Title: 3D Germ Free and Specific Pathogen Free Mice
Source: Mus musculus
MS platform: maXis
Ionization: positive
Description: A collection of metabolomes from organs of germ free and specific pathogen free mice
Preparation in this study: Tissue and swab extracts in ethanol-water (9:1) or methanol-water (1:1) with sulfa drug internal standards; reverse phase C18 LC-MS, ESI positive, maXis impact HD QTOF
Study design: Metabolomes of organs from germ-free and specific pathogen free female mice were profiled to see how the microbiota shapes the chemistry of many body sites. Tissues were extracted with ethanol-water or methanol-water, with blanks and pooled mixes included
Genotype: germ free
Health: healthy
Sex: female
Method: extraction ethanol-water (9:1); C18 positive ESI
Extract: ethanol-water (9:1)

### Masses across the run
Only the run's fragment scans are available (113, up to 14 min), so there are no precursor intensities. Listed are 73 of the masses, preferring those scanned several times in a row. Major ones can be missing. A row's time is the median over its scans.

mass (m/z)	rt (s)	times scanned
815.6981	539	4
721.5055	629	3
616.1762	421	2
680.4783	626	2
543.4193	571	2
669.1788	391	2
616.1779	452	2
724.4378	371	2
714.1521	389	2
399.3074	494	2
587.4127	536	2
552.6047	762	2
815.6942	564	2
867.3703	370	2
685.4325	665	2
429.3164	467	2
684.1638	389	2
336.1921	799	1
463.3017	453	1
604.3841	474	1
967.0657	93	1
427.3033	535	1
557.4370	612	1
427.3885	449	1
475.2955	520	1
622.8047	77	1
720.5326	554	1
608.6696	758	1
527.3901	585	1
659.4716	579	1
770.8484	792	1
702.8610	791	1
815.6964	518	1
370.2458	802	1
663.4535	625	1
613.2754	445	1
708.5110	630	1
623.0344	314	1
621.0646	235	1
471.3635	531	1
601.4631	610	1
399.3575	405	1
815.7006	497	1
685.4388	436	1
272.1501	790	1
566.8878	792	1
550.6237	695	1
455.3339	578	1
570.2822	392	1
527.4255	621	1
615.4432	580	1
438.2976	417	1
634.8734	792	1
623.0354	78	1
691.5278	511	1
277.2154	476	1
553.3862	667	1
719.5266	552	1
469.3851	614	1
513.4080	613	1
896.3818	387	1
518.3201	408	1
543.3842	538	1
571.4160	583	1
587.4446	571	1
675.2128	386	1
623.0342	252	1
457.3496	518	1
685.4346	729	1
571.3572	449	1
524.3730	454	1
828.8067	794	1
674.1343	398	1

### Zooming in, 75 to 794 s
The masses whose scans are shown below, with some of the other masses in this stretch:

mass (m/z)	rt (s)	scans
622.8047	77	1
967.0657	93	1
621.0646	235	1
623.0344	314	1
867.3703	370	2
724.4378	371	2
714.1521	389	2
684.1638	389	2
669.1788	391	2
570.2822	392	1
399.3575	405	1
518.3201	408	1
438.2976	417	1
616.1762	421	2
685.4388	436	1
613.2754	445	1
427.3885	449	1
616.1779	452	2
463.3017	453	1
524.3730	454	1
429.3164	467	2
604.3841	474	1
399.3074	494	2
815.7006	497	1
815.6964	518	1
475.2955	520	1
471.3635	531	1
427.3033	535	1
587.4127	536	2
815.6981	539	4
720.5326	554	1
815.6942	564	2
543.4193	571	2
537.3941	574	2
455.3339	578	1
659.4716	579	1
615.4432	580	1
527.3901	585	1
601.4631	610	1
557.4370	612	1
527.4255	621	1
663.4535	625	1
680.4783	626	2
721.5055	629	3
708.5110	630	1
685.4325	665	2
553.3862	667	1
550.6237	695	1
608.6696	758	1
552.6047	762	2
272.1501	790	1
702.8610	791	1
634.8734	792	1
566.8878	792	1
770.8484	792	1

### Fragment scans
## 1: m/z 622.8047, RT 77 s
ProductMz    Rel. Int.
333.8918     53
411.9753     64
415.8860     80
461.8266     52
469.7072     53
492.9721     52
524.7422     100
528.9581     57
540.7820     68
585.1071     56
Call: Reads as inorganic or metal-containing ion.

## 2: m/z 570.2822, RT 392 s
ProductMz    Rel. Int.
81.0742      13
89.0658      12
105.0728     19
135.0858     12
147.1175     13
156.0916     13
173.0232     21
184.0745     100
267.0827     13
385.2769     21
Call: A weak lead: LPS 22:6, C28H44NO9P, [M+H]+. Another ion of the same compound would help confirm this.
Peak assignments:
  147.1175 C11H15+

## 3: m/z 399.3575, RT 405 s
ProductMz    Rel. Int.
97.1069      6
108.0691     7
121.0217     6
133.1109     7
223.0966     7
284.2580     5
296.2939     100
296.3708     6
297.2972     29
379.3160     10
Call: Ion C23H47N2O3+, likely [M+H]+ of C23H46N2O3; structure open.
Peak assignments:
  284.2580 C17H34NO2+
  296.2939 C19H38NO+
Candidates for C23H46N2O3 [M+H]+, with the chance of each:
  0.49 pendecamaine, CCCCCCCCCCCCCCCC(=O)NCCC[N+](C)(C)CC(=O)[O-]
  0.51 none of these

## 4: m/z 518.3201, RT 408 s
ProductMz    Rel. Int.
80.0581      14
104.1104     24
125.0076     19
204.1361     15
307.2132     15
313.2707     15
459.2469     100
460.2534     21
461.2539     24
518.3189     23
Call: A weak lead: LPC 16:0, C24H50NO7P, [M+Na]+.

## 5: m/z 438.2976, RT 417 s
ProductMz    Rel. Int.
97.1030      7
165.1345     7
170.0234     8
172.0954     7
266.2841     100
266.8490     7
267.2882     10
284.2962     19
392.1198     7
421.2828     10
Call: Probably LPE O-16:1, C21H44NO6P, as [M+H]+.
Peak assignments:
  266.2841 C18H36N+
  284.2962 C18H38NO+

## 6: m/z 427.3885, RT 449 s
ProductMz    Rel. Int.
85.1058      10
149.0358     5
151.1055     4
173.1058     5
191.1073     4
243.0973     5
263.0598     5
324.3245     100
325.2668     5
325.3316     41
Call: Ion C25H51N2O3+, likely [M+H]+ of C25H50N2O3; structure open.
Peak assignments:
  191.1073 C12H15O2+
  324.3245 C21H42NO+
Candidates for C25H50N2O3 [M+H]+, with the chance of each:
  0.34 carboxymethyl-dimethyl-[3-(octadecanoylamino)propyl]azanium, CCCCCCCCCCCCCCCCCC(=O)NCCC[N+](C)(C)CC(=O)[O-]
  0.08 CC(C)CCCCCCCCCCCCCCC(=O)NCCC[N+](C)(C)CC(=O)[O-]
  0.58 none of these

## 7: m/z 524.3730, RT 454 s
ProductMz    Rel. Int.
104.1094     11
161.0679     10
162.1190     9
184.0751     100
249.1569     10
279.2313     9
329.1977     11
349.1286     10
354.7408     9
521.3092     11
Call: Best ion formula, uncertain: C26H55NO7P+. Likely class: Glycerophospholipids.
Peak assignments:
  184.0751 C12H10NO+
  279.2313 C18H31O2+

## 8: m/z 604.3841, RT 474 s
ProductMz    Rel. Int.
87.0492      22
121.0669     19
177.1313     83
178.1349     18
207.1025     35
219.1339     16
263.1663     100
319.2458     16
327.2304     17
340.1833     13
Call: Best ion formula, uncertain: C34H54NO8+.

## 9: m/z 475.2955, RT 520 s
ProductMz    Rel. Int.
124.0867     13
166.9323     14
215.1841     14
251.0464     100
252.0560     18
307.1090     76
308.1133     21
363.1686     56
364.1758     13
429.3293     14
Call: Ion C28H44O4P+, likely [M+H]+ of C28H43O4P; structure open.

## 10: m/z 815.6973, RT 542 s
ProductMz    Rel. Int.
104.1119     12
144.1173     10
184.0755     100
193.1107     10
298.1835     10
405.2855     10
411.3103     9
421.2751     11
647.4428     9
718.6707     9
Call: Probably SM 42:1;O2, C47H95N2O6P, as [M+H]+.
Peak assignments:
  184.0755 C12H10NO+
  405.2855 C20H42N2O4P+

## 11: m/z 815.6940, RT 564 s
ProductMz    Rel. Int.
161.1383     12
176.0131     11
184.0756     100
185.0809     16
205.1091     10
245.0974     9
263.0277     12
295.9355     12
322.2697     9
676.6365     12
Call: A weak lead: SM 42:1;O2, C47H95N2O6P, [M+H]+. A better scan would help confirm this.
Peak assignments:
  184.0756 C12H10NO+
  676.6365 C40H87NO4P+

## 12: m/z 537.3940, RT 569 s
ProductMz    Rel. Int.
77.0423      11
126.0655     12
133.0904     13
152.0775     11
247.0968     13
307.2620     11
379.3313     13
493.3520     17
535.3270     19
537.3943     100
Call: Best ion formula, uncertain: C35H53O4+. A better scan would help confirm this.

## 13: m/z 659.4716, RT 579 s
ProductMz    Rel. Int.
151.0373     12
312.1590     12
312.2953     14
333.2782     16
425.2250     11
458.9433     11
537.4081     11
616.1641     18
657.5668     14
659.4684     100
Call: Best ion formula, uncertain: C34H68NaO10+. Another ion of the same compound would help confirm this.

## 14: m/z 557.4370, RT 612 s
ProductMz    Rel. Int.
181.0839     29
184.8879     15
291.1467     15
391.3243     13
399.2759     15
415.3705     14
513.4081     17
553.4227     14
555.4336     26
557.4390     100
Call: Best ion formula, uncertain: C30H62NaO7+. Another ion of the same compound would help confirm this. Much of the strong signal is not assigned to this ion.

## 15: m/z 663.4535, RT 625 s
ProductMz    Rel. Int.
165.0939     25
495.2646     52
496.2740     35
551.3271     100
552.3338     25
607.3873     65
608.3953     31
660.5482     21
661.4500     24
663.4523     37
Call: [M+H]+ of C42H63O4P; best candidate, uncertain: Tris(2,4-di-tert-butylphenyl)phosphate, CC(C)(C)c1ccc(OP(=O)(Oc2ccc(C(C)(C)C)cc2C(C)(C)C)Oc2ccc(C(C)(C)C)cc2C(C)(C)C)c(C(C)(C)C)c1.

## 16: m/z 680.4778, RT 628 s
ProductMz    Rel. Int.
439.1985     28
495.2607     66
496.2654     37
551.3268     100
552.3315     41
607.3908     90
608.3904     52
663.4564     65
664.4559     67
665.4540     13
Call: Appears at about the same time as scan 15, and the two masses fit one molecule, C42H63O4P, as [M+H]+ there and [M+NH4]+ here. [M+NH4]+ of C42H63O4P, probably Tris(2,4-di-tert-butylphenyl)phosphate, CC(C)(C)c1ccc(OP(=O)(Oc2ccc(C(C)(C)C)cc2C(C)(C)C)Oc2ccc(C(C)(C)C)cc2C(C)(C)C)c(C(C)(C)C)c1.

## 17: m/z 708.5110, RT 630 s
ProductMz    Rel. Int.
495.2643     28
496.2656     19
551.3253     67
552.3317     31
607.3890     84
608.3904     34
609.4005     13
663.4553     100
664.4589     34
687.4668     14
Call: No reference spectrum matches. Candidate ion formulas, none certain: C37H76NO7P2+ 0.10. Losses from the precursor: C2H7N to 663.4553.

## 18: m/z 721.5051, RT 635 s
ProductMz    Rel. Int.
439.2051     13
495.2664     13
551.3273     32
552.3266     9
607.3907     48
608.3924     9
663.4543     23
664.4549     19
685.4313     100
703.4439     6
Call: Best ion formula, uncertain: C44H70N2O4P+. Another ion of the same compound would help confirm this.
Peak assignments:
  439.2051 C26H32O4P+
  495.2664 C30H40O4P+
  551.3273 C34H48O4P+
  552.3266 C33H47NO4P+
  607.3907 C38H56O4P+
  663.4543 C42H64O4P+ (C2H6N2 lost)

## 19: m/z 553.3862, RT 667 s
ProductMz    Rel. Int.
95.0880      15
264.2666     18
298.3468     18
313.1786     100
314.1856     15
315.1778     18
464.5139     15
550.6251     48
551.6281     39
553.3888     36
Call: Tentatively vitamin e succinate, Cc1c(C)c2c(c(C)c1OC(=O)CCC(=O)O)CCC(C)(CCCC(C)CCCC(C)CCCC(C)C)O2 or a related isomer (C33H54O5, [M+Na]+).

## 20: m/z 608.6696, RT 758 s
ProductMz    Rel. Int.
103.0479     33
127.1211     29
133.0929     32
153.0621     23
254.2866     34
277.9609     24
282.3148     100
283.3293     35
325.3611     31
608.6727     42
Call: Best ion formula, uncertain: C41H86NO+. Much of the strong signal is not assigned to this ion.

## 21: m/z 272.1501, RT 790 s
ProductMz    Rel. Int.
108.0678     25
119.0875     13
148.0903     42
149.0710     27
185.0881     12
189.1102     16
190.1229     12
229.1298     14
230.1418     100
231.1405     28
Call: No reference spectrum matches. Formula: undetermined.

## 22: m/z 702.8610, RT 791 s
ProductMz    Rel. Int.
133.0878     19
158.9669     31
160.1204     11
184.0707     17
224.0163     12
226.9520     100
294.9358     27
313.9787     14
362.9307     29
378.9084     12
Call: Reads as salt cluster ion. A better scan would help confirm this.

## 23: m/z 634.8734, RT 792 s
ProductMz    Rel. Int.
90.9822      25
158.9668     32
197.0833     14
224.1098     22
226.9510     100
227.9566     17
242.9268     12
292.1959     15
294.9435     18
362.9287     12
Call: Reads as salt cluster ion. A better scan would help confirm this.

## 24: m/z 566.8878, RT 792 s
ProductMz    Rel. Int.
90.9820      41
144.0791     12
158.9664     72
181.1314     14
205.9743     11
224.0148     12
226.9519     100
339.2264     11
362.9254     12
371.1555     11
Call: Reads as salt cluster ion. A better scan would help confirm this.

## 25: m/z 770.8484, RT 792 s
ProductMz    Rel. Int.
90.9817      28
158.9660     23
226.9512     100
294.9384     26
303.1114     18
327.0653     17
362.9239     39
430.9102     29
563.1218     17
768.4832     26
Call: Reads as salt cluster ion. A better scan would help confirm this.

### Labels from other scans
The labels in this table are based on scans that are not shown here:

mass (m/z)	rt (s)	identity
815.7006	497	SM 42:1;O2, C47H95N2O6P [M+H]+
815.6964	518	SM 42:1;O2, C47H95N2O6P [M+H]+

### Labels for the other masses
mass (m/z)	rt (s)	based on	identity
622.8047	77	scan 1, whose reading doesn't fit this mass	unlabelled
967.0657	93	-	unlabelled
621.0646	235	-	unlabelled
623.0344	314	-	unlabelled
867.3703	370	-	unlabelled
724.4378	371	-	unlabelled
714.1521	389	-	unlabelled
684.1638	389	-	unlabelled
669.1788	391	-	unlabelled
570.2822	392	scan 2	tentatively LPS 22:6, C28H44NO9P [M+H]+
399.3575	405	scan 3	probably C23H46N2O3 [M+H]+
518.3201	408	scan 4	tentatively LPC 16:0, C24H50NO7P [M+Na]+
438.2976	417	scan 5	likely LPE O-16:1, C21H44NO6P [M+H]+
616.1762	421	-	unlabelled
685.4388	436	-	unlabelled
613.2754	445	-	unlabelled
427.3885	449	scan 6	probably C25H50N2O3 [M+H]+
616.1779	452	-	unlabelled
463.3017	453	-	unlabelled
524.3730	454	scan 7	tentatively C26H55NO7P+
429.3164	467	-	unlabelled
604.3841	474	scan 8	tentatively C34H54NO8+
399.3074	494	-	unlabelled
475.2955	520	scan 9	probably C28H43O4P [M+H]+
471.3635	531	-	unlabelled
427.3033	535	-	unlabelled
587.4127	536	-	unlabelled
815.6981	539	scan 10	likely SM 42:1;O2, C47H95N2O6P [M+H]+
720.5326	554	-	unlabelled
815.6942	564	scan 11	tentatively SM 42:1;O2, C47H95N2O6P [M+H]+
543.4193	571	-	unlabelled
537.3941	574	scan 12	tentatively C35H53O4+
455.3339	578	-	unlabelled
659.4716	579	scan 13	tentatively C34H68NaO10+
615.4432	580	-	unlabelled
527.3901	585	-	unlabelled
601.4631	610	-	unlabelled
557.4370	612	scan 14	tentatively C30H62NaO7+ (the spectrum may be mixed)
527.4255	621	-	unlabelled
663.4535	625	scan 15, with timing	probably [M+H]+ of the molecule that gives 680.4783 (likely Tris(2,4-di-tert-butylphenyl)phosphate), usually a lab contaminant
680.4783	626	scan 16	likely Tris(2,4-di-tert-butylphenyl)phosphate, C42H63O4P [M+NH4]+, usually a lab contaminant
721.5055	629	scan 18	tentatively C44H70N2O4P+
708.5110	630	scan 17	unlabelled
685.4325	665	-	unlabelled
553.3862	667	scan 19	tentatively vitamin e succinate or an isomer, C33H54O5 [M+Na]+
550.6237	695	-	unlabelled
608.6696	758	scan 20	tentatively C41H86NO+ (the spectrum may be mixed)
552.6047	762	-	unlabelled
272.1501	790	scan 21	unlabelled
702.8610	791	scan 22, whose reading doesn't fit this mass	unlabelled
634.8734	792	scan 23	probably a salt cluster ion
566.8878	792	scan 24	probably a salt cluster ion
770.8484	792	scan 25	probably a salt cluster ion

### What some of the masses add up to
- At 626 s, 2 masses probably come from one molecule, likely Tris(2,4-di-tert-butylphenyl)phosphate (C42H63O4P), usually a lab contaminant: 680.4783 [M+NH4]+ and 663.4535 [M+H]+.